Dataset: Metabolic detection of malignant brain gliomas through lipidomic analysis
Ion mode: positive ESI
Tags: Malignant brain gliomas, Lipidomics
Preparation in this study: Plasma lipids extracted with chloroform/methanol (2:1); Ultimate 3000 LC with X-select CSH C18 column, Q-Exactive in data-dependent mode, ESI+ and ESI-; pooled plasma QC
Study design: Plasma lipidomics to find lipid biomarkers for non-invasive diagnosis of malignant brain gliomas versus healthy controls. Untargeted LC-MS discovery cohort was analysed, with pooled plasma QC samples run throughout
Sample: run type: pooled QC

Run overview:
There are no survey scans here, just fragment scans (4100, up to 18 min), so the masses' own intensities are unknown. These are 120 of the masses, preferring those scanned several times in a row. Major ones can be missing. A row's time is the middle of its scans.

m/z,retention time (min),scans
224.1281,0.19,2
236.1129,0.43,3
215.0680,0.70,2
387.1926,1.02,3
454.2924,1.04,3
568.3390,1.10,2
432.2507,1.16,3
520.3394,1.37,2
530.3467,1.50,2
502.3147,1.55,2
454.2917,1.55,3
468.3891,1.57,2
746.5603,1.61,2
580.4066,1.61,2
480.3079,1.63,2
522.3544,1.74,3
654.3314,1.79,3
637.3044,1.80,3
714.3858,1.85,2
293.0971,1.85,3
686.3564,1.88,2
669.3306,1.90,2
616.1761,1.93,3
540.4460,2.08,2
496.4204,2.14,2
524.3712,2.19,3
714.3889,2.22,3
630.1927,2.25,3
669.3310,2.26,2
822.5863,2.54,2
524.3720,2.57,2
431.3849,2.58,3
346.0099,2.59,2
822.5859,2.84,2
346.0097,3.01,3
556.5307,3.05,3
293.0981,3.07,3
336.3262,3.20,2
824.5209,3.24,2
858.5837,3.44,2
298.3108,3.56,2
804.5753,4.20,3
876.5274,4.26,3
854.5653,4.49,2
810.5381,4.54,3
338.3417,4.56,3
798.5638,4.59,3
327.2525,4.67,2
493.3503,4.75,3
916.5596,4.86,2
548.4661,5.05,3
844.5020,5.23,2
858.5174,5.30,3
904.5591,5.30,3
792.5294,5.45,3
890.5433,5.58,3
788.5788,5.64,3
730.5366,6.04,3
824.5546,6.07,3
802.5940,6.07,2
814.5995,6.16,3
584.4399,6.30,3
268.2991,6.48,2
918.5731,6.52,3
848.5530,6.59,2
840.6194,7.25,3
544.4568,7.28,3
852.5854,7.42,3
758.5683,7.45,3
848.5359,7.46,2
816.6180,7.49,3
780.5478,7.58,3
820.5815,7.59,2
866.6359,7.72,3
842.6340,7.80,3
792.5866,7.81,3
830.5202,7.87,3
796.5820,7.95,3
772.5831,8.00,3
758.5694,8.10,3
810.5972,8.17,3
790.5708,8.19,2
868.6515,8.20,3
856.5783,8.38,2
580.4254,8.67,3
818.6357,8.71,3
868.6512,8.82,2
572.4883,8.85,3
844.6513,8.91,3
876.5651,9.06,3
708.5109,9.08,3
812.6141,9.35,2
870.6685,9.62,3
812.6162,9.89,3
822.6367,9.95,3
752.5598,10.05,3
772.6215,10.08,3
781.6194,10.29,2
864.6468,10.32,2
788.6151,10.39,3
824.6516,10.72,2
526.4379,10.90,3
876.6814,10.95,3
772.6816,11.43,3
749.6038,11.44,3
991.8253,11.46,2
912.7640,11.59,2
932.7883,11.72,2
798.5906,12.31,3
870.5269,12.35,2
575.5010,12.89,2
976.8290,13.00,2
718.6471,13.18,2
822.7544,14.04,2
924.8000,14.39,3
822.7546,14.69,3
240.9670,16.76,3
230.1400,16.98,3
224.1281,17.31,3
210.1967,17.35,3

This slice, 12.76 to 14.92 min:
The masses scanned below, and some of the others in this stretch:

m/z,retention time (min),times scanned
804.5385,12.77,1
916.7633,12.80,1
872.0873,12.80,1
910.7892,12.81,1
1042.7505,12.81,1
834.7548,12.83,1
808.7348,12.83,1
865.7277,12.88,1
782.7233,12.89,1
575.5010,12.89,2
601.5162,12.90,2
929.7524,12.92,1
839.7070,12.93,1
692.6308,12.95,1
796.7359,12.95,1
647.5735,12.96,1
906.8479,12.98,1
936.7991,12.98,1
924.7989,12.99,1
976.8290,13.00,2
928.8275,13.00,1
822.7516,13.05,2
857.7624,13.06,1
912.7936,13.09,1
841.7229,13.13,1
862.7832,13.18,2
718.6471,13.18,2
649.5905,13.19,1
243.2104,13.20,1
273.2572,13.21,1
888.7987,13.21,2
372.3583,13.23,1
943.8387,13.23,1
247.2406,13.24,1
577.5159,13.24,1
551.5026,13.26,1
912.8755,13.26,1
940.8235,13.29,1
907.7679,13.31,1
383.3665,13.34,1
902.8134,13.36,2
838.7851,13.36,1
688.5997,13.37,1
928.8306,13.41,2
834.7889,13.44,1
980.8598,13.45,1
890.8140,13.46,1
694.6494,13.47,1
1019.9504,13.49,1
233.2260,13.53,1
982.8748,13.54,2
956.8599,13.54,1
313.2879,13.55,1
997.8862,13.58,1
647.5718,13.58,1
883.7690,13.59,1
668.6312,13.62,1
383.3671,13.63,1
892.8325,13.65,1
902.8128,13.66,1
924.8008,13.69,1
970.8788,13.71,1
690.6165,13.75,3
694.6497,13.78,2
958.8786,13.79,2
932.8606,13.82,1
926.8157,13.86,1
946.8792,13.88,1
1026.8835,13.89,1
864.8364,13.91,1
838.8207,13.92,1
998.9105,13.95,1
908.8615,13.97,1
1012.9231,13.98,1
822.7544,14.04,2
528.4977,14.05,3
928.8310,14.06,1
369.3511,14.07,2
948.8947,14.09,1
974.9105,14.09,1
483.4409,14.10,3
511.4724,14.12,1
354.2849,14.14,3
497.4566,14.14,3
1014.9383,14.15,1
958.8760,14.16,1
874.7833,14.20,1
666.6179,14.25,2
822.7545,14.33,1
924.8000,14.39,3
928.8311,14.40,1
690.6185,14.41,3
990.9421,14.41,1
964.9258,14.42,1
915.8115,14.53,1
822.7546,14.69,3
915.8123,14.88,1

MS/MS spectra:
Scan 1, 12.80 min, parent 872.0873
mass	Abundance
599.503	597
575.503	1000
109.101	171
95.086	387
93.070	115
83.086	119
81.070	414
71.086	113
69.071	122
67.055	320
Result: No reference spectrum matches. No formula scored well. By mass alone: 109.101 C8H13+, 95.086 C7H11+, 93.070 C7H9+, 83.086 C6H11+, 81.070 C6H9+, 71.086 C5H11+, 69.071 C5H9+, 67.055 C5H7+.

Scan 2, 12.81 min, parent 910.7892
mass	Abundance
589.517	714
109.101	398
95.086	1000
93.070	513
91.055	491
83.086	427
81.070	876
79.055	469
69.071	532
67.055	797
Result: The ion is C58H104NO6+. (p = 0.95). Class: Glycerolipids.
Fragment ions: 589.517 C38H69O4+; 109.101 C8H13+; 95.086 C7H11+; 93.070 C7H9+; 91.055 C7H7+; 83.086 C6H11+; 81.070 C6H9+; 79.055 C6H7+; 69.071 C5H9+; 67.055 C5H7+

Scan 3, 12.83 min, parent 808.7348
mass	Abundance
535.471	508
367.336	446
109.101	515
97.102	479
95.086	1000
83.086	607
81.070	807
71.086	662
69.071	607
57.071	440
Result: The ion is C50H98NO6+. (p = 0.95). Class: Glycerolipids.
Fragment ions: 535.471 C34H63O4+; 367.336 C27H43+; 109.101 C8H13+; 97.102 C7H13+; 95.086 C7H11+; 83.086 C6H11+; 81.070 C6H9+; 71.086 C5H11+; 69.071 C5H9+; 57.071 C4H9+

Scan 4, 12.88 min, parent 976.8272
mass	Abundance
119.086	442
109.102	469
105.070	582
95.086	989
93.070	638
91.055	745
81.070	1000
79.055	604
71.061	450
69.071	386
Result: The ion is C63H110NO6+. (p = 0.99). Class: Glycerolipids.
Fragment ions: 119.086 C9H11+; 109.102 C8H13+; 105.070 C8H9+; 95.086 C7H11+; 93.070 C7H9+; 91.055 C7H7+; 81.070 C6H9+; 79.055 C6H7+; 69.071 C5H9+

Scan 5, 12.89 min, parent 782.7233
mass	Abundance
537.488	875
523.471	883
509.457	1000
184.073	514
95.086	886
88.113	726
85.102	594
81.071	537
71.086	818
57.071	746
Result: Level 4: C48H96NO6+.
Fragment ions: 537.488 C34H65O4+; 523.471 C33H63O4+; 509.457 C32H61O4+; 95.086 C7H11+; 88.113 C5H14N+; 85.102 C6H13+; 81.071 C6H9+; 71.086 C5H11+; 57.071 C4H9+

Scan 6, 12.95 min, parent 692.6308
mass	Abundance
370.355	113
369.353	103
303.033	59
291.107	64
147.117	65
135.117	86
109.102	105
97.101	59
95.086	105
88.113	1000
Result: The ion is C47H82NO2+. (p = 0.95). Class: Steroids and steroid derivatives.
Fragment ions: 369.353 C27H45+; 147.117 C11H15+; 135.117 C10H15+; 109.102 C8H13+; 97.101 C7H13+; 95.086 C7H11+

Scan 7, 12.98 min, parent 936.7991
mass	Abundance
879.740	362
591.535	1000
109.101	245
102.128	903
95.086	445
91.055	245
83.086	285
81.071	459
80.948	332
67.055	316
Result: Best ion formula, uncertain: C60H106NO6+. A better scan would help confirm this. (p = 0.87).
Fragment ions: 879.740 C57H99O6+; 591.535 C38H71O4+; 109.101 C8H13+; 95.086 C7H11+; 91.055 C7H7+; 83.086 C6H11+; 81.071 C6H9+; 67.055 C5H7+

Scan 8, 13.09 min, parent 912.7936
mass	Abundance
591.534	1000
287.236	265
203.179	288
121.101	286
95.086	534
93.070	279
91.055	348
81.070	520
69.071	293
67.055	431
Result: C58H106NO6+; most likely C58H102O6 as [M+NH4]+. No structure assigned. (p = 0.98). Class: Glycerolipids.
Fragment ions: 591.534 C38H71O4+; 287.236 C20H31O+; 203.179 C15H23+; 121.101 C9H13+; 95.086 C7H11+; 93.070 C7H9+; 91.055 C7H7+; 81.070 C6H9+; 69.071 C5H9+; 67.055 C5H7+

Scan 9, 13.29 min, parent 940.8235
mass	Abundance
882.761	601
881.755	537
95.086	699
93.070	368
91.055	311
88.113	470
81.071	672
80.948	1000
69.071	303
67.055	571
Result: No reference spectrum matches. No formula scored well. Neutral losses: C3H9N to 881.755. By mass alone: 95.086 C7H11+, 93.070 C7H9+, 91.055 C7H7+, 88.113 C5H14N+, 81.071 C6H9+, 69.071 C5H9+, 67.055 C5H7+.

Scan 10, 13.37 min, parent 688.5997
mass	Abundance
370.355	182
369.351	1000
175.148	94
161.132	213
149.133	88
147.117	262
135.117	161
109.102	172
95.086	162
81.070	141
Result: The ion is C45H79NNaO2+. This ion alone may not settle the call. (p = 0.96).
Fragment ions: 175.148 C13H19+; 161.132 C12H17+; 149.133 C11H17+; 147.117 C11H15+; 135.117 C10H15+; 109.102 C8H13+; 95.086 C7H11+; 81.070 C6H9+

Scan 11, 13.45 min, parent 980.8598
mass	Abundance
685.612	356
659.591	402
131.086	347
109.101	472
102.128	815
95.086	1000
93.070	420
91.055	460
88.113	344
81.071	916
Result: The ion is C63H114NO6+. (p = 0.93). Class: Glycerolipids.
Fragment ions: 685.612 C45H81O4+; 659.591 C42H77NO4+•; 131.086 C10H11+; 109.101 C8H13+; 95.086 C7H11+; 93.070 C7H9+; 91.055 C7H7+; 81.071 C6H9+

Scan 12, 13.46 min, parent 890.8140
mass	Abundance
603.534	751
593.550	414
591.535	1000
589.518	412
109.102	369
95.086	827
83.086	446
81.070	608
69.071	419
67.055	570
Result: The ion is C56H108NO6+. (p = 1.00). Class: Glycerolipids.
Fragment ions: 603.534 C39H71O4+; 593.550 C38H73O4+; 591.535 C38H71O4+; 589.518 C38H69O4+; 109.102 C8H13+; 95.086 C7H11+; 83.086 C6H11+; 81.070 C6H9+; 69.071 C5H9+; 67.055 C5H7+

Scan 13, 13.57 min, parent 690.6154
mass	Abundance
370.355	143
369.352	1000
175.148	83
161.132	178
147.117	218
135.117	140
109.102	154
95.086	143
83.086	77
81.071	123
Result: The ion is C45H81NNaO2+. This ion alone may not settle the call. (p = 0.96).
Fragment ions: 175.148 C13H19+; 161.132 C12H17+; 147.117 C11H15+; 135.117 C10H15+; 109.102 C8H13+; 95.086 C7H11+; 83.086 C6H11+; 81.071 C6H9+

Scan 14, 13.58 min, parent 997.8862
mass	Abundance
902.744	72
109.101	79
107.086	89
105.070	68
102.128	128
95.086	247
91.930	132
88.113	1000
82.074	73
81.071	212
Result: The ion is C63H117N2O6+. This ion alone may not settle the call. (p = 0.93).
Fragment ions: 109.101 C8H13+; 107.086 C8H11+; 105.070 C8H9+; 102.128 C6H16N+; 95.086 C7H11+; 88.113 C5H14N+; 81.071 C6H9+

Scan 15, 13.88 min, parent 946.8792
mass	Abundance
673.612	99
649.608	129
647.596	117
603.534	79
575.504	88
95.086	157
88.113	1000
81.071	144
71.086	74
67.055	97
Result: The ion is C60H116NO6+. (p = 0.95). Class: Glycerolipids.
Fragment ions: 673.612 C44H81O4+; 647.596 C42H79O4+; 603.534 C39H71O4+; 575.504 C37H67O4+; 95.086 C7H11+; 81.071 C6H9+; 71.086 C5H11+; 67.055 C5H7+

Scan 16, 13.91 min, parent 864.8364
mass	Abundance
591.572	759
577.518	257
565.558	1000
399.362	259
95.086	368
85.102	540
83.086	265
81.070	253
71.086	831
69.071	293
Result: C55H110NO5+; most likely C55H106O5 as [M+NH4]+. No structure assigned. (p = 0.97). Class: Glycerolipids.
Fragment ions: 591.572 C39H75O3+; 565.558 C37H73O3+; 399.362 C28H47O+; 95.086 C7H11+; 85.102 C6H13+; 83.086 C6H11+; 81.070 C6H9+; 71.086 C5H11+; 69.071 C5H9+

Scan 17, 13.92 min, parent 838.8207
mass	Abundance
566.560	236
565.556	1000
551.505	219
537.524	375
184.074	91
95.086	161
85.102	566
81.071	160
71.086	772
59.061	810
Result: C53H108NO5+; most likely C53H104O5 as [M+NH4]+. No structure assigned. (p = 0.99). Class: Glycerolipids.
Fragment ions: 565.556 C37H73O3+; 537.524 C35H69O3+; 95.086 C7H11+; 85.102 C6H13+; 81.071 C6H9+; 71.086 C5H11+

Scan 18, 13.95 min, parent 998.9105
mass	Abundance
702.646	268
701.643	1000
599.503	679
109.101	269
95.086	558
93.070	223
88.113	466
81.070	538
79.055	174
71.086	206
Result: The ion is C64H120NO6+. (p = 1.00). Class: Glycerolipids.
Fragment ions: 701.643 C46H85O4+; 599.503 C39H67O4+; 109.101 C8H13+; 95.086 C7H11+; 93.070 C7H9+; 81.070 C6H9+; 79.055 C6H7+; 71.086 C5H11+

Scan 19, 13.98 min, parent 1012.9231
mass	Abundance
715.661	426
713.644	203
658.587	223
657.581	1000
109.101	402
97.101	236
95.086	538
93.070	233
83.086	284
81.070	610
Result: The ion is C65H122NO6+. (p = 1.00). Class: Glycerolipids.
Fragment ions: 715.661 C47H87O4+; 713.644 C47H85O4+; 657.581 C43H77O4+; 109.101 C8H13+; 97.101 C7H13+; 95.086 C7H11+; 93.070 C7H9+; 83.086 C6H11+; 81.070 C6H9+

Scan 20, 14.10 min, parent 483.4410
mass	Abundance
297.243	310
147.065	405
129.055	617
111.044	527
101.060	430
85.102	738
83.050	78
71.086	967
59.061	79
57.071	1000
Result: C30H59O4+; most likely C30H58O4 as [M+H]+. No structure assigned. (p = 0.98). Class: Fatty Acyls.
Fragment ions: 297.243 C18H33O3+; 147.065 C6H11O4+; 129.055 C6H9O3+; 111.044 C6H7O2+; 101.060 C5H9O2+; 85.102 C6H13+; 83.050 C5H7O+; 71.086 C5H11+; 57.071 C4H9+
Structure candidates for C30H58O4 [M+H]+, most likely first: 0.24 bis(10-methylundecyl) hexanedioate, CC(C)CCCCCCCCCOC(=O)CCCCC(=O)OCCCCCCCCCC(C)C; 0.09 didodecyl hexanedioate, CCCCCCCCCCCCOC(=O)CCCCC(=O)OCCCCCCCCCCCC; 0.05 bis(2-ethyldecyl) hexanedioate, CCCCCCCCC(CC)COC(=O)CCCCC(=O)OCC(CC)CCCCCCCC; 0.04 bis(2-butyloctyl) hexanedioate, CCCCCCC(CCCC)COC(=O)CCCCC(=O)OCC(CCCC)CCCCCC; 0.58 not listed

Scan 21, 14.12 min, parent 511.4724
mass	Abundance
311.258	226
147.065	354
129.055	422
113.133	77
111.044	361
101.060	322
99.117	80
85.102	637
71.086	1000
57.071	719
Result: The ion is C32H63O4+. (p = 0.99). Class: Fatty Acyls.
Fragment ions: 311.258 C19H35O3+; 147.065 C6H11O4+; 129.055 C6H9O3+; 113.133 C8H17+; 111.044 C6H7O2+; 101.060 C5H9O2+; 99.117 C7H15+; 85.102 C6H13+; 71.086 C5H11+; 57.071 C4H9+

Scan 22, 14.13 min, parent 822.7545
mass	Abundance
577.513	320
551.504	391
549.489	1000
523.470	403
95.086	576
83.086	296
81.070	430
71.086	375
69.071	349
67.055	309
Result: The ion is C51H100NO6+. (p = 1.00). Class: Glycerolipids.
Fragment ions: 577.513 C36H67NO4+•; 551.504 C35H67O4+; 549.489 C35H65O4+; 523.470 C33H63O4+; 95.086 C7H11+; 83.086 C6H11+; 81.070 C6H9+; 71.086 C5H11+; 69.071 C5H9+; 67.055 C5H7+

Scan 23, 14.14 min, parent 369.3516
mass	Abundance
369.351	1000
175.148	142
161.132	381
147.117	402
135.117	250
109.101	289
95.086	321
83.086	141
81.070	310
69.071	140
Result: The ion is C27H45+. (p = 1.00). Class: Steroids and steroid derivatives. May be an in-source fragment.
Fragment ions: 369.351 precursor; 175.148 C13H19+; 161.132 C12H17+; 147.117 C11H15+; 135.117 C10H15+; 109.101 C8H13+; 95.086 C7H11+; 83.086 C6H11+; 81.070 C6H9+; 69.071 C5H9+

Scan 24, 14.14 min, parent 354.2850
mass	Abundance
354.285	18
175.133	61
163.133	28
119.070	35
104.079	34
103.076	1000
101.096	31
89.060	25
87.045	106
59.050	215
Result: C17H40NO6+; most likely C17H36O6 as [M+NH4]+. No structure assigned. (p = 0.95). Class: Organooxygen compounds.
Fragment ions: 354.285 precursor; 175.133 C9H19O3+; 103.076 C5H11O2+; 87.045 C4H7O2+; 59.050 C3H7O+
Structure candidates for C17H36O6 [M+NH4]+, most likely first: 0.42 CCCCOCCOCCOCOCCOCCOCCCC; 0.58 not listed

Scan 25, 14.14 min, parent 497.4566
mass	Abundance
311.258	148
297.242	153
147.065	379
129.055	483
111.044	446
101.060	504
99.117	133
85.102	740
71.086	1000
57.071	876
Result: The ion is C31H61O4+. (p = 0.99). Class: Fatty Acyls.
Fragment ions: 311.258 C19H35O3+; 297.242 C18H33O3+; 147.065 C6H11O4+; 129.055 C6H9O3+; 111.044 C6H7O2+; 101.060 C5H9O2+; 99.117 C7H15+; 85.102 C6H13+; 71.086 C5H11+; 57.071 C4H9+

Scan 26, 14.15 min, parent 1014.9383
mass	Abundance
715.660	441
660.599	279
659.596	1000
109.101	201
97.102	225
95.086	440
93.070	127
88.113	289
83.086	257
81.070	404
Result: The ion is C65H124NO6+. (p = 0.99). Class: Glycerolipids.
Fragment ions: 715.660 C47H87O4+; 659.596 C43H79O4+; 109.101 C8H13+; 97.102 C7H13+; 95.086 C7H11+; 93.070 C7H9+; 83.086 C6H11+; 81.070 C6H9+

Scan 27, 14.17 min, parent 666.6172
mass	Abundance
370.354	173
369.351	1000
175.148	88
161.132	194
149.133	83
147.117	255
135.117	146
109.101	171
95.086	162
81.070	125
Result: Fragments are those of a cholesteryl ester. Mass fits CE 18:2, C45H76O2, as [M+NH4]+.
Fragment ions: 369.351 C27H45+; 175.148 C13H19+; 161.132 C12H17+; 149.133 C11H17+; 147.117 C11H15+; 135.117 C10H15+; 109.101 C8H13+; 95.086 C7H11+; 81.070 C6H9+

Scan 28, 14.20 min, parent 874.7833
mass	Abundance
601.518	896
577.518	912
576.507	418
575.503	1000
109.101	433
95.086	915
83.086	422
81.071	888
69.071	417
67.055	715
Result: Lipid: TG 52:3 (C55H100O6, [M+NH4]+).
Fragment ions: 601.518 C39H69O4+; 577.518 C37H69O4+; 575.503 C37H67O4+; 109.101 C8H13+; 95.086 C7H11+; 83.086 C6H11+; 81.071 C6H9+; 69.071 C5H9+; 67.055 C5H7+

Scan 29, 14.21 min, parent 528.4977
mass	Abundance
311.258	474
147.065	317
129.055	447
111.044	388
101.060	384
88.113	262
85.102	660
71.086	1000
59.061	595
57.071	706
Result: The ion is C32H66NO4+. (p = 0.95). Class: Fatty Acyls.
Fragment ions: 147.065 C6H11O4+; 129.055 C6H9O3+; 111.044 C6H7O2+; 101.060 C5H9O2+; 85.102 C6H13+; 71.086 C5H11+; 57.071 C4H9+

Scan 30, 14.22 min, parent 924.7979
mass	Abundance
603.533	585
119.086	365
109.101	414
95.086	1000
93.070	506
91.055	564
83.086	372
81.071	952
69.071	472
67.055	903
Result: The ion is C59H106NO6+. (p = 1.00). Class: Glycerolipids.
Fragment ions: 603.533 C39H71O4+; 119.086 C9H11+; 109.101 C8H13+; 95.086 C7H11+; 93.070 C7H9+; 91.055 C7H7+; 83.086 C6H11+; 81.071 C6H9+; 69.071 C5H9+; 67.055 C5H7+

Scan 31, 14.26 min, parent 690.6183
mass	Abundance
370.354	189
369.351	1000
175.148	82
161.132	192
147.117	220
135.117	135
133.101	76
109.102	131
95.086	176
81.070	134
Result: Lipid: CE 20:4 (C47H76O2, [M+NH4]+).
Fragment ions: 369.351 C27H45+; 175.148 C13H19+; 161.132 C12H17+; 147.117 C11H15+; 135.117 C10H15+; 133.101 C10H13+; 109.102 C8H13+; 95.086 C7H11+; 81.070 C6H9+

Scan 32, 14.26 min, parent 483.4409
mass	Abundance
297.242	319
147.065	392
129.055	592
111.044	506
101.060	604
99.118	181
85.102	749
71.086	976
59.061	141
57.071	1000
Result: C30H59O4+; most likely C30H58O4 as [M+H]+. No structure assigned. (p = 0.98). Class: Fatty Acyls.
Fragment ions: 297.242 C18H33O3+; 147.065 C6H11O4+; 129.055 C6H9O3+; 111.044 C6H7O2+; 101.060 C5H9O2+; 99.118 C7H15+; 85.102 C6H13+; 71.086 C5H11+; 57.071 C4H9+
Structure candidates for C30H58O4 [M+H]+, most likely first: 0.24 bis(10-methylundecyl) hexanedioate, CC(C)CCCCCCCCCOC(=O)CCCCC(=O)OCCCCCCCCCC(C)C; 0.09 didodecyl hexanedioate, CCCCCCCCCCCCOC(=O)CCCCC(=O)OCCCCCCCCCCCC; 0.05 bis(2-ethyldecyl) hexanedioate, CCCCCCCCC(CC)COC(=O)CCCCC(=O)OCC(CC)CCCCCCCC; 0.04 bis(2-butyloctyl) hexanedioate, CCCCCCC(CCCC)COC(=O)CCCCC(=O)OCC(CCCC)CCCCCC; 0.58 not listed

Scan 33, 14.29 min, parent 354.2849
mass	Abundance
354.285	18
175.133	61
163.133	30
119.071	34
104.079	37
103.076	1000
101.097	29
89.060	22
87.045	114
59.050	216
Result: C17H40NO6+; most likely C17H36O6 as [M+NH4]+. No structure assigned. (p = 0.95). Class: Organooxygen compounds.
Fragment ions: 354.285 precursor; 175.133 C9H19O3+; 103.076 C5H11O2+; 87.045 C4H7O2+; 59.050 C3H7O+
Structure candidates for C17H36O6 [M+NH4]+, most likely first: 0.42 CCCCOCCOCCOCOCCOCCOCCCC; 0.58 not listed

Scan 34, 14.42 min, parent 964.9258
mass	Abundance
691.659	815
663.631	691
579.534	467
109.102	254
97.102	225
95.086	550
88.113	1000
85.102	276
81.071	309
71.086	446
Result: The ion is C61H122NO6+. (p = 0.98). Class: Glycerolipids.
Fragment ions: 691.659 C45H87O4+; 663.631 C43H83O4+; 579.534 C37H71O4+; 109.102 C8H13+; 97.102 C7H13+; 95.086 C7H11+; 85.102 C6H13+; 81.071 C6H9+; 71.086 C5H11+

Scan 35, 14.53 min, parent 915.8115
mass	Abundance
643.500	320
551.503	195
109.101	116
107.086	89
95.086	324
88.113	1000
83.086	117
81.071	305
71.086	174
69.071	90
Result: The ion is C57H107N2O6+. This ion alone may not settle the call. (p = 0.94).
Fragment ions: 551.503 C35H67O4+; 109.101 C8H13+; 107.086 C8H11+; 95.086 C7H11+; 88.113 C5H14N+; 83.086 C6H11+; 81.071 C6H9+; 71.086 C5H11+; 69.071 C5H9+

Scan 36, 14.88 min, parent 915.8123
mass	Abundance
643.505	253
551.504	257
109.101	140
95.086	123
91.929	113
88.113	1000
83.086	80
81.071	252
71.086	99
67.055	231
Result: The ion is C57H107N2O6+. This ion alone may not settle the call. (p = 0.94).
Fragment ions: 551.504 C35H67O4+; 109.101 C8H13+; 95.086 C7H11+; 88.113 C5H14N+; 83.086 C6H11+; 81.071 C6H9+; 71.086 C5H11+; 67.055 C5H7+

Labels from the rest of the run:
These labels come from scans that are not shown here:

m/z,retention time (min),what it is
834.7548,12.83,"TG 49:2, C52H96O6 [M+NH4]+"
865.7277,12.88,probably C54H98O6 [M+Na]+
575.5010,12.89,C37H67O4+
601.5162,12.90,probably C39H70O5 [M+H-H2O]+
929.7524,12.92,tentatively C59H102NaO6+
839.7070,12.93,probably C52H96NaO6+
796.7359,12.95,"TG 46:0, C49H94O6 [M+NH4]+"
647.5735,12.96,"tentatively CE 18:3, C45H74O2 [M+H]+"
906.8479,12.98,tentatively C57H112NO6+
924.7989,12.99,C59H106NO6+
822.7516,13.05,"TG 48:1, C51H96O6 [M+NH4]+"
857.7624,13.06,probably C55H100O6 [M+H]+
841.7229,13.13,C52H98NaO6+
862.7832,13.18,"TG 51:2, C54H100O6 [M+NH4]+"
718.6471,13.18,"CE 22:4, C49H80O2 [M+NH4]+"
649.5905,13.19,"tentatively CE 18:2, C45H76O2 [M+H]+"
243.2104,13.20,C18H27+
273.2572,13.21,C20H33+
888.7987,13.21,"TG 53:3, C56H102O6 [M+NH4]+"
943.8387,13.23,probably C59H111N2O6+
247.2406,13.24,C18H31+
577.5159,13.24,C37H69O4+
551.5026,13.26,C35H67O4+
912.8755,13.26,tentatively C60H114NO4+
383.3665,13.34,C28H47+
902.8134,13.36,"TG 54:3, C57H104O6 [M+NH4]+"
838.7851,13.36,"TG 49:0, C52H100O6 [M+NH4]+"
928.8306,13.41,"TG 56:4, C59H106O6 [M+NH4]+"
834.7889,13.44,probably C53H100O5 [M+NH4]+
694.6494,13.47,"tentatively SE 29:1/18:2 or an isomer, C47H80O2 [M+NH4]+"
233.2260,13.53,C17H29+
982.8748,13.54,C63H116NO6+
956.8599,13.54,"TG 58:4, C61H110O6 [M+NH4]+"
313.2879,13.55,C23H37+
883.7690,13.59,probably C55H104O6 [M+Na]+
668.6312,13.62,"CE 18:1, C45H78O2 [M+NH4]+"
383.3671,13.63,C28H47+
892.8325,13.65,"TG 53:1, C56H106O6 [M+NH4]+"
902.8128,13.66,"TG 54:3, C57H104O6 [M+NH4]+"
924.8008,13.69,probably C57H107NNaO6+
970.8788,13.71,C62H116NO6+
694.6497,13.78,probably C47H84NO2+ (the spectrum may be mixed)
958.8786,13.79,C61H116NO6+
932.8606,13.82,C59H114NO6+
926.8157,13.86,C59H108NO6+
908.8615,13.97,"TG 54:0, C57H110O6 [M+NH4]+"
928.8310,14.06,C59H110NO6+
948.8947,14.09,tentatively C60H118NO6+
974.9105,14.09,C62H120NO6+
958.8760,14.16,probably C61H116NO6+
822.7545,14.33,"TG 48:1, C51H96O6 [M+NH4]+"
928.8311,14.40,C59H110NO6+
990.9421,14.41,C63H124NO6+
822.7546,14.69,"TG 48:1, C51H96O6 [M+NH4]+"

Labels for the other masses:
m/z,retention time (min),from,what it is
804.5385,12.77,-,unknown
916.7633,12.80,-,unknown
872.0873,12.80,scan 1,unknown
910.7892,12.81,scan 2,C58H104NO6+
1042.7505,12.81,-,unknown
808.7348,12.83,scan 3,C50H98NO6+
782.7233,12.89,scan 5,C48H96NO6+
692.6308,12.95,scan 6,C47H82NO2+
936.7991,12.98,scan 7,tentatively C60H106NO6+
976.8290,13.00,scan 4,C63H110NO6+
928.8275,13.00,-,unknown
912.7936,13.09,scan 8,probably C58H102O6 [M+NH4]+
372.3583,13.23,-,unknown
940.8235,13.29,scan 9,unknown
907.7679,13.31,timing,probably [M+Na]+ of the molecule that gives 902.8134 (TG 54:3)
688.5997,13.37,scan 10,probably C45H79NNaO2+
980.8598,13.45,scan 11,C63H114NO6+
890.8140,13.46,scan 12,C56H108NO6+
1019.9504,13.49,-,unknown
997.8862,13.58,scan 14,probably C63H117N2O6+
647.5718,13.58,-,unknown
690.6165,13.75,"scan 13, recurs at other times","probably C45H81NNaO2+ (perhaps background, or a peak's tail)"
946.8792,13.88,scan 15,C60H116NO6+
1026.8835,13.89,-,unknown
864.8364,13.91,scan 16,probably C55H106O5 [M+NH4]+
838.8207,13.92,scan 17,probably C53H104O5 [M+NH4]+
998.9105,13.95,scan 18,C64H120NO6+
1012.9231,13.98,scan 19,C65H122NO6+
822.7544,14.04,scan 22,C51H100NO6+
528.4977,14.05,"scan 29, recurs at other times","C32H66NO4+ (perhaps background, or a peak's tail)"
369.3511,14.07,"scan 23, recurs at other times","C27H45+ (perhaps background, or a peak's tail)"
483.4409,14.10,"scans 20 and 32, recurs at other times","probably C30H58O4 [M+H]+ (perhaps background, or a peak's tail)"
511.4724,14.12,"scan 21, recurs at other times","C32H63O4+ (perhaps background, or a peak's tail)"
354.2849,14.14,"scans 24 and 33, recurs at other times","probably C17H36O6 [M+NH4]+ (perhaps background, or a peak's tail)"
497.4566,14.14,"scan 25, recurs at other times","C31H61O4+ (perhaps background, or a peak's tail)"
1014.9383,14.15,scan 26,C65H124NO6+
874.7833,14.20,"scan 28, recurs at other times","TG 52:3, C55H100O6 [M+NH4]+ (perhaps background, or a peak's tail)"
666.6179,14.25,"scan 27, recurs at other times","CE 18:2, C45H76O2 [M+NH4]+ (perhaps background, or a peak's tail)"
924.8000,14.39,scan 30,C59H106NO6+
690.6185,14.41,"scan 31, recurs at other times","CE 20:4, C47H76O2 [M+NH4]+ (perhaps background, or a peak's tail)"
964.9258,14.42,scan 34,C61H122NO6+
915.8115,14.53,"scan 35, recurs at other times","probably C57H107N2O6+ (perhaps background, or a peak's tail)"
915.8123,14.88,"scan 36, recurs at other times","probably C57H107N2O6+ (perhaps background, or a peak's tail)"

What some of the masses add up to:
- At 13.36 min, 2 masses probably come from one molecule, TG 54:3 (C57H104O6): 902.8134 [M+NH4]+ and 907.7679 [M+Na]+.